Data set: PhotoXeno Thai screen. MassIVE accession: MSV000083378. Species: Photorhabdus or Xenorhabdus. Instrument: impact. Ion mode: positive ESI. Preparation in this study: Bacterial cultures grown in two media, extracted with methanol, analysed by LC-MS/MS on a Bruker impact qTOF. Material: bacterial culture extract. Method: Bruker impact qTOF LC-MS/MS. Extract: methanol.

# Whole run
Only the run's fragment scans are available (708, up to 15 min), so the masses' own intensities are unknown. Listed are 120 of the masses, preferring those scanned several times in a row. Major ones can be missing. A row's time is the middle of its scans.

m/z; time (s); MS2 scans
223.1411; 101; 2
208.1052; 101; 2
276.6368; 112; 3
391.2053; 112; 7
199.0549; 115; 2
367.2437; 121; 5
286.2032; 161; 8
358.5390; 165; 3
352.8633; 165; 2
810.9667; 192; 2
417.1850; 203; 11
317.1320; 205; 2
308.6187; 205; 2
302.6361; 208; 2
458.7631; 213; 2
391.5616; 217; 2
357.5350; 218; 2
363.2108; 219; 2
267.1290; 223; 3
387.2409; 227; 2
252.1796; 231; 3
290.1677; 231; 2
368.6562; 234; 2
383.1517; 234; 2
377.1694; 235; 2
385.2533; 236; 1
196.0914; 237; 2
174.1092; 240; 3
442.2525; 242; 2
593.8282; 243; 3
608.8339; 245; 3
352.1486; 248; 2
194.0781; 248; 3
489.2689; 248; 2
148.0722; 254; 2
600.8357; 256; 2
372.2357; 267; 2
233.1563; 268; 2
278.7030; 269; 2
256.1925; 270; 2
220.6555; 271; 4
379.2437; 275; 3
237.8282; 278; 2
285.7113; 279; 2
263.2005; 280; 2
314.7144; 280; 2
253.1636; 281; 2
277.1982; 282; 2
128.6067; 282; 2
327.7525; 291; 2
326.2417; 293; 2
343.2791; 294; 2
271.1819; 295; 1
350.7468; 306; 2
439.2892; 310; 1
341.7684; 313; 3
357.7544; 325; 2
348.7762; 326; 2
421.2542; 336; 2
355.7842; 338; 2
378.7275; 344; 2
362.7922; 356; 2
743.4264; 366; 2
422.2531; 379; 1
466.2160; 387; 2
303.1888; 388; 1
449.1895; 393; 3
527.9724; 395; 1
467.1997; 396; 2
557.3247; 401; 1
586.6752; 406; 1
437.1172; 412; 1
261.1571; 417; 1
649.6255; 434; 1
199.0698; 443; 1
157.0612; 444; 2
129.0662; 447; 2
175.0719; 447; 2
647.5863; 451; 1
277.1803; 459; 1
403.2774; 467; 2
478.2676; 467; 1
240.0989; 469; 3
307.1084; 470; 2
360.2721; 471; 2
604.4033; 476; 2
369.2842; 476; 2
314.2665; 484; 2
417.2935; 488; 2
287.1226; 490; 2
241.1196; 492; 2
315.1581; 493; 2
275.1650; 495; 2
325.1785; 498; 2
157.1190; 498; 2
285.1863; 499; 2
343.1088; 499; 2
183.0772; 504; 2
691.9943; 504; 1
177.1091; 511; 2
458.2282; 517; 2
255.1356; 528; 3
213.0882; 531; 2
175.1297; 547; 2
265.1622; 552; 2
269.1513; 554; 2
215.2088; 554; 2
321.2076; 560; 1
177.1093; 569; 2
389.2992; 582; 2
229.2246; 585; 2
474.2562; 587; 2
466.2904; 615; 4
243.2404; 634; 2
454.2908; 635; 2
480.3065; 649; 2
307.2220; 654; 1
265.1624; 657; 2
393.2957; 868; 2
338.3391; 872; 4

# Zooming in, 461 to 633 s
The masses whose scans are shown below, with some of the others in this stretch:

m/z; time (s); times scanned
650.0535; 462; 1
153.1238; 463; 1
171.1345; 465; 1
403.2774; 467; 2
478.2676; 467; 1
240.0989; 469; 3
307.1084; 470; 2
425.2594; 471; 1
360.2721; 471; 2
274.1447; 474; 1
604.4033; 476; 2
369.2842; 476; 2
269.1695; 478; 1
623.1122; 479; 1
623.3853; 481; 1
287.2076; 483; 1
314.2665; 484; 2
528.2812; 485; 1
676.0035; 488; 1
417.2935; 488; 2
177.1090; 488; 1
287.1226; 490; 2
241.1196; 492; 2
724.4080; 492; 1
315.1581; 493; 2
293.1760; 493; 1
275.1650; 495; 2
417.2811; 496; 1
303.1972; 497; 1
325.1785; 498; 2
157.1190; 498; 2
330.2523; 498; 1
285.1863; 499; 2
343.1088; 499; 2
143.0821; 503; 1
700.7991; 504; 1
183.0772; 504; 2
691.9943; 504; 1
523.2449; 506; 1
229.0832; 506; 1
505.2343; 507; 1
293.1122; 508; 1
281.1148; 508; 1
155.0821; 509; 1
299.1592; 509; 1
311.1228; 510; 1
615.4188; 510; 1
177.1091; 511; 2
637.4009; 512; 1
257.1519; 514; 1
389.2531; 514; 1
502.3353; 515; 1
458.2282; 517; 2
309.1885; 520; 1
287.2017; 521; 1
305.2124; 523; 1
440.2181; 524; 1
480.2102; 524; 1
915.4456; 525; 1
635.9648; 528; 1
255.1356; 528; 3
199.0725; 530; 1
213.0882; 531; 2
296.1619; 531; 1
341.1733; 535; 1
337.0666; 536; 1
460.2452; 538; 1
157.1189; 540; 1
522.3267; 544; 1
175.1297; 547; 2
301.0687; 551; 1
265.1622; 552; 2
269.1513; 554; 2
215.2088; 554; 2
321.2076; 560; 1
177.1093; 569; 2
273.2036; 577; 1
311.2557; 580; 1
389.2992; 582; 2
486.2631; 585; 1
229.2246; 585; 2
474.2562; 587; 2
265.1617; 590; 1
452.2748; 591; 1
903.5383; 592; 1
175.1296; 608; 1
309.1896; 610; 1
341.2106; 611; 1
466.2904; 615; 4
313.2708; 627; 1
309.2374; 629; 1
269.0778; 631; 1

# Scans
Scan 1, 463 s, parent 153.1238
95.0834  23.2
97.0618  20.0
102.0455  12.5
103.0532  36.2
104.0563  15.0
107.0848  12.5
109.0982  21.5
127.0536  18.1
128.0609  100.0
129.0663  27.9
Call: Composition C10H17O+; not identified further. Much of the strong signal is not assigned to this ion.

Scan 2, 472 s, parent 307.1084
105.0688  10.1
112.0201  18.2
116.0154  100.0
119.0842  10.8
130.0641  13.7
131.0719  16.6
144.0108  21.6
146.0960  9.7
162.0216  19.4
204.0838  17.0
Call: Ranked ion formulas (unconfirmed): C15H19N2O3S+, score 0.58. If right, neutral C15H18N2O3S, [M+H]+. Under C15H19N2O3S+: fragment formulas: 204.0838 C12H14NS+, 162.0216 C5H8NO3S+, 146.0960 C10H12N+, 144.0108 C5H6NO2S+, 130.0641 C9H8N+, 119.0842 C9H11+, 116.0154 C4H6NOS+, 112.0201 C5H6NS+, 105.0688 C8H9+.

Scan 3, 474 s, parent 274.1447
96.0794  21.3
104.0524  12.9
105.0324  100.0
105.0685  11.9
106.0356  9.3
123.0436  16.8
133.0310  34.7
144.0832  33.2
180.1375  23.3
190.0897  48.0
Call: Tentative composition C16H20NO3+. A better scan would help confirm this.

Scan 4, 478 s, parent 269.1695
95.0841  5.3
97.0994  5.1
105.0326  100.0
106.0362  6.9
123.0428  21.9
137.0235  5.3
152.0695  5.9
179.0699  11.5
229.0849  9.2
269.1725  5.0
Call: Tentative composition C15H25O4+. A better scan would help confirm this.
Peak assignments: 269.1725 C15H25O4+ precursor; 137.0235 C7H5O3+; 123.0428 C7H7O2+ loss of C8H18O2; 105.0326 C7H5O+; 97.0994 C7H13+ loss of C8H12O4; 95.0841 C7H11+ loss of C8H14O4
Ranked candidates for C15H24O4 [M+H]+: bis(tert-butylperoxy)methylbenzene, CC(C)(C)OOC(OOC(C)(C)C)c1ccccc1: 0.09; [3-ethoxy-2-(3-methoxy-3-methylbutoxy)phenyl]methanol, CCOc1cccc(CO)c1OCCC(C)(C)OC: 0.03; none of these: 0.88

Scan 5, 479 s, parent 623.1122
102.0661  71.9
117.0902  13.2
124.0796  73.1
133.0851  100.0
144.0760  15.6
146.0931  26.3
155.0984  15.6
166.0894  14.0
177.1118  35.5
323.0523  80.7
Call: Composition C32H24NaO12+; not identified further.

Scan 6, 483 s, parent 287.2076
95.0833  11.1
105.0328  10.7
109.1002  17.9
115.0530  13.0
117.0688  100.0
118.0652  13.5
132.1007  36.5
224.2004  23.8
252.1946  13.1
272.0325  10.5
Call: Unassigned.

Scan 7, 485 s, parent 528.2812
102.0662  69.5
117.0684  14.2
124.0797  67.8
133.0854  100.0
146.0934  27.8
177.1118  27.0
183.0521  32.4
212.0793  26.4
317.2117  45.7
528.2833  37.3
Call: No annotation.

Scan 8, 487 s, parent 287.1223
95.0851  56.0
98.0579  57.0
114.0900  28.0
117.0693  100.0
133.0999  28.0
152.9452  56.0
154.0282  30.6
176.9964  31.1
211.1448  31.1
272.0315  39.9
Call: Ranked ion formulas (unconfirmed): C12H19N2O6+, score 0.16; C13H23N2OS2+, score 0.09.

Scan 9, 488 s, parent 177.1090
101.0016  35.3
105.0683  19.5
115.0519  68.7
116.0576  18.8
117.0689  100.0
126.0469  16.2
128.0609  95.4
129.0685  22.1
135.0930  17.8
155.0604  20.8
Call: Tentative composition C8H17O4+. May be an in-source fragment. Much of the strong signal is not assigned to this ion.

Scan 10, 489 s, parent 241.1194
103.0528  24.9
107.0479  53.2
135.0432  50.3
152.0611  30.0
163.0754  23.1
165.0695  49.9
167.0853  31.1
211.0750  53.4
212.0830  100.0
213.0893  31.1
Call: Tentative composition C16H17O2+. May be an in-source fragment.
Peak assignments: 211.0750 C14H11O2+ loss of C2H6; 167.0853 C13H11+ loss of C3H6O2; 165.0695 C13H9+ loss of C3H8O2; 163.0754 C10H11O2+ loss of C6H6; 135.0432 C8H7O2+ loss of C8H10; 107.0479 C7H7O+ loss of C9H10O; 103.0528 C8H7+ loss of C8H10O2

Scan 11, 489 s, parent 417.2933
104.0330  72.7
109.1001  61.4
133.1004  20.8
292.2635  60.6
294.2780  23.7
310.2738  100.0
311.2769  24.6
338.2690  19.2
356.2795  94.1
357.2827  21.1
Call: C21H41N2O6+; most likely C21H40N2O6 as [M+H]+. No structure assigned.
Peak assignments: 356.2795 C20H38NO4+ loss of CH3NO2; 338.2690 C20H36NO3+ loss of CH5NO3; 310.2738 C19H36NO2+ loss of C2H5NO4; 294.2780 C19H36NO+ loss of C2H5NO5; 292.2635 C19H34NO+ loss of C2H7NO5; 133.1004 C10H13+; 109.1001 C8H13+; 104.0330 C3H6NO3+

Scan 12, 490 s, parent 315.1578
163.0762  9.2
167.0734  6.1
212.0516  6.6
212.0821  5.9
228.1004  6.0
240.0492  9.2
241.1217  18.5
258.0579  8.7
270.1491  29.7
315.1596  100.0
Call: Tentative composition C19H23O4+.

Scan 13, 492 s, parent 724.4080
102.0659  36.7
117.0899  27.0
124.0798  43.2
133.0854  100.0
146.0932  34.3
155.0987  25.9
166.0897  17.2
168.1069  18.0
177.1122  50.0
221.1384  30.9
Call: Tentative composition C34H62NO15+.
Peak assignments: 221.1384 C10H21O5+; 177.1122 C8H17O4+; 133.0854 C6H13O3+; 117.0899 C6H13O2+

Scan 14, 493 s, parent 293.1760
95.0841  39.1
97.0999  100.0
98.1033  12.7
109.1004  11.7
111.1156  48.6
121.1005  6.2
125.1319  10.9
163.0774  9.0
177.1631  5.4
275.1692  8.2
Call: Ranked ion formulas (unconfirmed): C14H29O4S+, score 0.64; C17H25O4+, score 0.36. If right, neutral C14H28O4S, [M+H]+. Under C14H29O4S+: fragments: 275.1692 C14H27O3S+, 177.1631 C13H21+, 163.0774 C7H15O2S+, 125.1319 C9H17+, 121.1005 C9H13+, 111.1156 C8H15+, 109.1004 C8H13+, 97.0999 C7H13+, 95.0841 C7H11+.

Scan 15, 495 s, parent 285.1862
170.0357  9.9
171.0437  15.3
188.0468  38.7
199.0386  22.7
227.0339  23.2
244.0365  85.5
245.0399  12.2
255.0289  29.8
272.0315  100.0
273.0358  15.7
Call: Likely metal adduct ion.

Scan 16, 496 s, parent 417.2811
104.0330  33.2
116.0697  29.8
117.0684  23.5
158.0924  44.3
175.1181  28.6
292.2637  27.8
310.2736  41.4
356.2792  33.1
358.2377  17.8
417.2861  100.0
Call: Ranked ion formulas (unconfirmed): C23H37N4O3+, score 0.30; C21H42N2O4P+, score 0.11. Fragments with one fitting formula: 116.0697 C5H10NO2+, 104.0330 C3H6NO3+.

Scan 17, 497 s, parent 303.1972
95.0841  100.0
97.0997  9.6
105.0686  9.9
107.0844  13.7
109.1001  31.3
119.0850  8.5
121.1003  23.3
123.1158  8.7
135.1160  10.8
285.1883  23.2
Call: Ranked ion formulas (unconfirmed): C16H31O3S+, score 0.89. Under C16H31O3S+: fragments: 285.1883 C16H29O2S+, 135.1160 C10H15+, 123.1158 C9H15+, 121.1003 C9H13+, 119.0850 C9H11+, 109.1001 C8H13+, 107.0844 C8H11+, 105.0686 C8H9+, 97.0997 C7H13+, 95.0841 C7H11+. Precursor loses H2O to 285.1883.

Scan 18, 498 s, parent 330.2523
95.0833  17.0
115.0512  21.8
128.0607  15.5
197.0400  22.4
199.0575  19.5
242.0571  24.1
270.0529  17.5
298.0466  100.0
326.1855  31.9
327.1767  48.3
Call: No annotation.

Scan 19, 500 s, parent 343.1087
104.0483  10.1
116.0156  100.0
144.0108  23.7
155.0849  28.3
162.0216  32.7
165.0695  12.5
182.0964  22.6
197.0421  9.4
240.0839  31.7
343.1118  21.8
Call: Tentative composition C18H19N2O3S+.
Peak assignments: 343.1118 C18H19N2O3S+ precursor; 240.0839 C15H14NS+ loss of C3H5NO3; 197.0421 C13H9S+ loss of C5H10N2O3; 182.0964 C13H12N+ loss of C5H7NO3S; 162.0216 C5H8NO3S+ loss of C13H11N; 155.0849 C12H11+ loss of C6H8N2O3S; 144.0108 C5H6NO2S+ loss of C13H13NO; 116.0156 C4H6NOS+; 104.0483 C7H6N+

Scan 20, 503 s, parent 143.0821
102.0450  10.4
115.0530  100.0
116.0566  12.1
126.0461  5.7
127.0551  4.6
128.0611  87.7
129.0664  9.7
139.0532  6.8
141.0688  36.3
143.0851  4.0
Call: Tentative composition C6H11N2O2+. Much of the strong signal is not assigned to this ion.

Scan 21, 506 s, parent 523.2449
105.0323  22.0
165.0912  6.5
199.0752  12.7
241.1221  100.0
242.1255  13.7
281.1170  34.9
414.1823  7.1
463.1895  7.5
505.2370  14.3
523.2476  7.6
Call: Ranked ion formulas (unconfirmed): C34H35O5+, score 0.60; C26H39N2O7S+, score 0.17; C22H39N2O12+, score 0.16. Under C34H35O5+: fragments: 505.2370 C34H33O4+, 463.1895 C31H27O4+, 281.1170 C18H17O3+, 241.1221 C16H17O2+, 199.0752 C13H11O2+, 165.0912 C10H13O2+, 105.0323 C7H5O+. Precursor loses H2O to 505.2370.

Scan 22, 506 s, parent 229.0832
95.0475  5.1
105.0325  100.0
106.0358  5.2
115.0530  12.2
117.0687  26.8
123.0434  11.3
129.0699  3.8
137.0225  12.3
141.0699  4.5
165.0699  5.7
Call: Tentative composition C14H13O3+. A better scan would help confirm this.
Peak assignments: 165.0699 C13H9+ loss of CH2O2 + H2O; 141.0699 C11H9+ loss of C3H4O3; 137.0225 C7H5O3+ loss of C7H8; 123.0434 C7H7O2+ loss of C7H6O; 117.0687 C9H9+ loss of C5H4O3; 115.0530 C9H7+ loss of C5H6O3; 105.0325 C7H5O+ loss of C7H8O2; 95.0475 C6H7O+ loss of C8H6O2

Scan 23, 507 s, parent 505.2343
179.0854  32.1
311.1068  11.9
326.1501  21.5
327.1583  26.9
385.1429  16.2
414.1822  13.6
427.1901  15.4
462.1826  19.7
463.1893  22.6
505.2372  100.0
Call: Ranked ion formulas (unconfirmed): C34H33O4+, score 0.13. Precursor loses C3H6 to 463.1893, C6H6 to 427.1901.

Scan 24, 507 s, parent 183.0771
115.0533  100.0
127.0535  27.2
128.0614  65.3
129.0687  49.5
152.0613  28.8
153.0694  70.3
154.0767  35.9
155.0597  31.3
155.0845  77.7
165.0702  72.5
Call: Tentative composition C13H11O+. A better scan would help confirm this.
Peak assignments: 165.0702 C13H9+ loss of H2O; 155.0845 C12H11+ loss of CO; 153.0694 C12H9+ loss of CH2O; 129.0687 C10H9+ loss of C3H2O; 127.0535 C10H7+ loss of C3H4O; 115.0533 C9H7+ loss of C4H4O

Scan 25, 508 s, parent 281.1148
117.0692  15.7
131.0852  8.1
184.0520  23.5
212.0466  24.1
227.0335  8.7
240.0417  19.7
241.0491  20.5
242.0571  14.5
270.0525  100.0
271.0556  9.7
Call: Likely metal adduct ion.

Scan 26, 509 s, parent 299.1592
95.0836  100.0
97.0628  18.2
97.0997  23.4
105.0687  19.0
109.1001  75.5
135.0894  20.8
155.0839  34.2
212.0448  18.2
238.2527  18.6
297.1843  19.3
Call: Tentative composition C19H23O3+. A better scan would help confirm this.
Peak assignments: 155.0839 C12H11+ loss of C7H12O3; 109.1001 C8H13+ loss of C11H10O3; 105.0687 C8H9+ loss of C11H14O3; 97.0997 C7H13+; 97.0628 C6H9O+; 95.0836 C7H11+

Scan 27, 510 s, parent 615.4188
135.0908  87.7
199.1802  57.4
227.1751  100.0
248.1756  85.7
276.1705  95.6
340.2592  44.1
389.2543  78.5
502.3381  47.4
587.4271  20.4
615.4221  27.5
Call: Likely GameXPeptide F, CC(C)CC1NC(=O)C(Cc2ccc(N)cc2)NC(=O)C(CC(C)C)NC(=O)C(CC(C)C)NC(=O)C(CC(C)C)NC1=O or a close isomer (C33H54N6O5, [M+H]+). Likely class: Carboxylic acids and derivatives.
Peak assignments: 615.4221 C33H55N6O5+ precursor; 587.4271 C32H55N6O4+ loss of CO; 389.2543 C21H33N4O3+; 248.1756 C14H22N3O+; 227.1751 C12H23N2O2+; 199.1802 C11H23N2O+; 135.0908 C8H11N2+

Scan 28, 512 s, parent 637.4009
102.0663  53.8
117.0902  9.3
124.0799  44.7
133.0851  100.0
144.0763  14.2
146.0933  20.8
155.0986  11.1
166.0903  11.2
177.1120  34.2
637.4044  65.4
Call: Comes out with scan 27, and together they fit one molecule, C33H54N6O5, as [M+H]+ there and [M+Na]+ here. Tentatively GameXPeptide F, CC(C)CC1NC(=O)C(Cc2ccc(N)cc2)NC(=O)C(CC(C)C)NC(=O)C(CC(C)C)NC(=O)C(CC(C)C)NC1=O or a related isomer (C33H54N6O5, [M+Na]+). Likely class: Carboxylic acids and derivatives. This ion alone may not settle the call.
Peak assignments: 637.4044 C33H54N6NaO5+ precursor; 117.0902 C6H13O2+; 102.0663 C3H8N3O+

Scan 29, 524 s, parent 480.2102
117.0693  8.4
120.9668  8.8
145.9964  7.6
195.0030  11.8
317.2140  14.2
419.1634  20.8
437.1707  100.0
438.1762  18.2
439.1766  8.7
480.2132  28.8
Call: Tentative composition C22H36NNaO7P+. This ion alone may not settle the call.
Peak assignments: 480.2132 C22H36NNaO7P+ precursor; 437.1707 C20H31NaO7P+ loss of C2H5N; 145.9964 C2H6NNaO3P+; 120.9668 C2H2O4P+; 117.0693 C9H9+

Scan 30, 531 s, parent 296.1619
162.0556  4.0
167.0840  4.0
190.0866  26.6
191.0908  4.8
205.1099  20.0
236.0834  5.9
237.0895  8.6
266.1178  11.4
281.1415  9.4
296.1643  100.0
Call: Ion C19H22NO2+; neutral C19H21NO2, RDBE 10; structure open.
Peak assignments: 296.1643 C19H22NO2+ precursor; 266.1178 C17H16NO2+ loss of C2H6; 237.0895 C16H13O2+ loss of C3H9N; 190.0866 C11H12NO2+ loss of C8H10; 167.0840 C13H11+ loss of C6H11NO2; 162.0556 C9H8NO2+ loss of C10H14

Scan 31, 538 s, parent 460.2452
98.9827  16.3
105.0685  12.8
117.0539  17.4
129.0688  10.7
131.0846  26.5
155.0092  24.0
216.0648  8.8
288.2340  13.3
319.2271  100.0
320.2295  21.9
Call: [M+H]+ of LPE 17:4, C22H38NO7P (rule-based lipid annotation).
Peak assignments: 319.2271 C20H31O3+ loss of C2H8NO4P; 216.0648 C12H10NO3+; 155.0092 C3H8O5P+; 131.0846 C10H11+; 129.0688 C10H9+; 117.0539 C5H9O3+; 105.0685 C8H9+; 98.9827 H4O4P+

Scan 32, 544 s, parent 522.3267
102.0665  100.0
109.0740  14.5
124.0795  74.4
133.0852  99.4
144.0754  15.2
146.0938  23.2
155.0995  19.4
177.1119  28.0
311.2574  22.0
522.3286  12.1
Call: Unassigned.

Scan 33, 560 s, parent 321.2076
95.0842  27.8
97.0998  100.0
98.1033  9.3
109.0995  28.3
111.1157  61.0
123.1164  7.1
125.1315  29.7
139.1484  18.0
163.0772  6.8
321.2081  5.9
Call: Ranked ion formulas (unconfirmed): C16H33O4S+, score 0.88. If right, neutral C16H32O4S, [M+H]+. Under C16H33O4S+: fragments: 163.0772 C7H15O2S+, 139.1484 C10H19+, 125.1315 C9H17+, 123.1164 C9H15+, 111.1157 C8H15+, 109.0995 C8H13+, 97.0998 C7H13+, 95.0842 C7H11+.

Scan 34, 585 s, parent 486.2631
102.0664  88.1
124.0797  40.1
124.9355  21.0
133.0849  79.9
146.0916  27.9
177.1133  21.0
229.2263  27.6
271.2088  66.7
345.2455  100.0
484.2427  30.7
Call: Precursor loses C2H8NO4P to 345.2455.

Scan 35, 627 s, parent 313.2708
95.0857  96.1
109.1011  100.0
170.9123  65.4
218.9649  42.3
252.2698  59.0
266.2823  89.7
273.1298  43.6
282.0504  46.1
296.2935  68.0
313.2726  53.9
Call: Tentative composition C19H37O3+. Much of the strong signal is not assigned to this ion.

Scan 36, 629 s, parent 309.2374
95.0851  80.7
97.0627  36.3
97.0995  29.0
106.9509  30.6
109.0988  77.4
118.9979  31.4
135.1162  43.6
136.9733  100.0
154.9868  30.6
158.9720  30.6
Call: Fragments with one fitting formula: 97.0995 C7H13+.

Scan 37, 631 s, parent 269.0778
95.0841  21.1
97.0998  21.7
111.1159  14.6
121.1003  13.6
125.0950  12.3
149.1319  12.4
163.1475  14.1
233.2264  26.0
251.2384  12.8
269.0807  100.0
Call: Tentative composition C16H13O4+. A better scan would help confirm this.

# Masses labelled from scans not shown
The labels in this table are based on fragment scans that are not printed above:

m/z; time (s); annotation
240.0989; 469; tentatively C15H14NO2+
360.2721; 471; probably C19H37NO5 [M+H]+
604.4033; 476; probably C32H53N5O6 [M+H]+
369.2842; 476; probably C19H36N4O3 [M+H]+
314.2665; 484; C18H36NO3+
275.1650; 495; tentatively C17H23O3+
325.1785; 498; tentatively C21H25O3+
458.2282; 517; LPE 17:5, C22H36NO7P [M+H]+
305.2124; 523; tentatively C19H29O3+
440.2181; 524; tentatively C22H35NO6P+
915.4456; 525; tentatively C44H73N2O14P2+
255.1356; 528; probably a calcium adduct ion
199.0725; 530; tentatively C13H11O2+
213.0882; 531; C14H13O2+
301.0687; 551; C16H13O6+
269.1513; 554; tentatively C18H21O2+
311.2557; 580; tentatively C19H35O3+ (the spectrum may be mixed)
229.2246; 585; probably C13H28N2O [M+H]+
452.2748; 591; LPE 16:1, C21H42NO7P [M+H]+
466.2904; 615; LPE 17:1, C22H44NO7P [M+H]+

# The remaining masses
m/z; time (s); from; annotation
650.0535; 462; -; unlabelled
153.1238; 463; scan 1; probably C10H17O+ (the spectrum may be mixed)
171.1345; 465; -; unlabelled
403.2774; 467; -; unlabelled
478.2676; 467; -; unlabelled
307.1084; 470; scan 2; unlabelled
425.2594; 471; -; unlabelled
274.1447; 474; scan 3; tentatively C16H20NO3+
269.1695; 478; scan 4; tentatively C15H25O4+
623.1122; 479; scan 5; probably C32H24NaO12+
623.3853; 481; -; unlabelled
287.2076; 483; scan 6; unlabelled
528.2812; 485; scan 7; unlabelled
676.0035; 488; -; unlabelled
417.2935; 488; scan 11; probably C21H40N2O6 [M+H]+
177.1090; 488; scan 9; tentatively C8H17O4+ (the spectrum may be mixed)
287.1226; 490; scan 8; unlabelled
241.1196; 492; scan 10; tentatively C16H17O2+
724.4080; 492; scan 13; tentatively C34H62NO15+
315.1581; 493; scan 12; tentatively C19H23O4+
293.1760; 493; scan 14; unlabelled
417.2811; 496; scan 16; unlabelled
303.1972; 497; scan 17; unlabelled
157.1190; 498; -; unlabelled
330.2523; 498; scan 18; unlabelled
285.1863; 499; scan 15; probably a metal adduct ion
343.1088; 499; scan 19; tentatively C18H19N2O3S+
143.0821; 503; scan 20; tentatively C6H11N2O2+ (the spectrum may be mixed)
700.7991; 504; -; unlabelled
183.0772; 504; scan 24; tentatively C13H11O+
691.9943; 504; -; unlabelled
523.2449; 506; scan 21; unlabelled
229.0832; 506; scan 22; tentatively C14H13O3+
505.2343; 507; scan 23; unlabelled
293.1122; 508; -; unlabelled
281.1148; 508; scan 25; probably a metal adduct ion
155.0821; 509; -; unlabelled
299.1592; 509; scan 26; tentatively C19H23O3+
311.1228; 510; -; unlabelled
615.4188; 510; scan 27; likely GameXPeptide F or an isomer, C33H54N6O5 [M+H]+
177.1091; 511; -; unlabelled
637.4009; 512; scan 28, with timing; probably [M+Na]+ of the molecule that gives 615.4188 (likely GameXPeptide F or an isomer)
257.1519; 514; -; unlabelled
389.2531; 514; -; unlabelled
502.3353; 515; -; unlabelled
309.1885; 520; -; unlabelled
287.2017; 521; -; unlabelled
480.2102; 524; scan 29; tentatively C22H36NNaO7P+
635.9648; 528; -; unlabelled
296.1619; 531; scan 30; C19H22NO2+
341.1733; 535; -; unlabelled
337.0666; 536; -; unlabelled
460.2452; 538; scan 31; LPE 17:4, C22H38NO7P [M+H]+
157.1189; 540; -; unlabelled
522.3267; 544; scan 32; unlabelled
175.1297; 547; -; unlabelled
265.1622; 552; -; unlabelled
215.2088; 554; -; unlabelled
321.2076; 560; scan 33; unlabelled
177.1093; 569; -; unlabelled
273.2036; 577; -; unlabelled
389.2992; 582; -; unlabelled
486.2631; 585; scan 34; unlabelled
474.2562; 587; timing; probably [M+Na]+ of the molecule that gives 452.2748 (LPE 16:1)
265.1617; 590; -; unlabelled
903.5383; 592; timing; probably [2M+H]+ of the molecule that gives 452.2748 (LPE 16:1)
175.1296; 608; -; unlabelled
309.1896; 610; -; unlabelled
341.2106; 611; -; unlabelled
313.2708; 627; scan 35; tentatively C19H37O3+ (the spectrum may be mixed)
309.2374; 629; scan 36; unlabelled
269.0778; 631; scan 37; tentatively C16H13O4+

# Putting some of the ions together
- At 510 s, 2 masses probably come from one molecule, likely GameXPeptide F or an isomer (C33H54N6O5): 615.4188 [M+H]+ and 637.4009 [M+Na]+.
- At 591 s, 3 masses probably come from one molecule, LPE 16:1 (C21H42NO7P): 452.2748 [M+H]+, 474.2562 [M+Na]+ and 903.5383 [2M+H]+.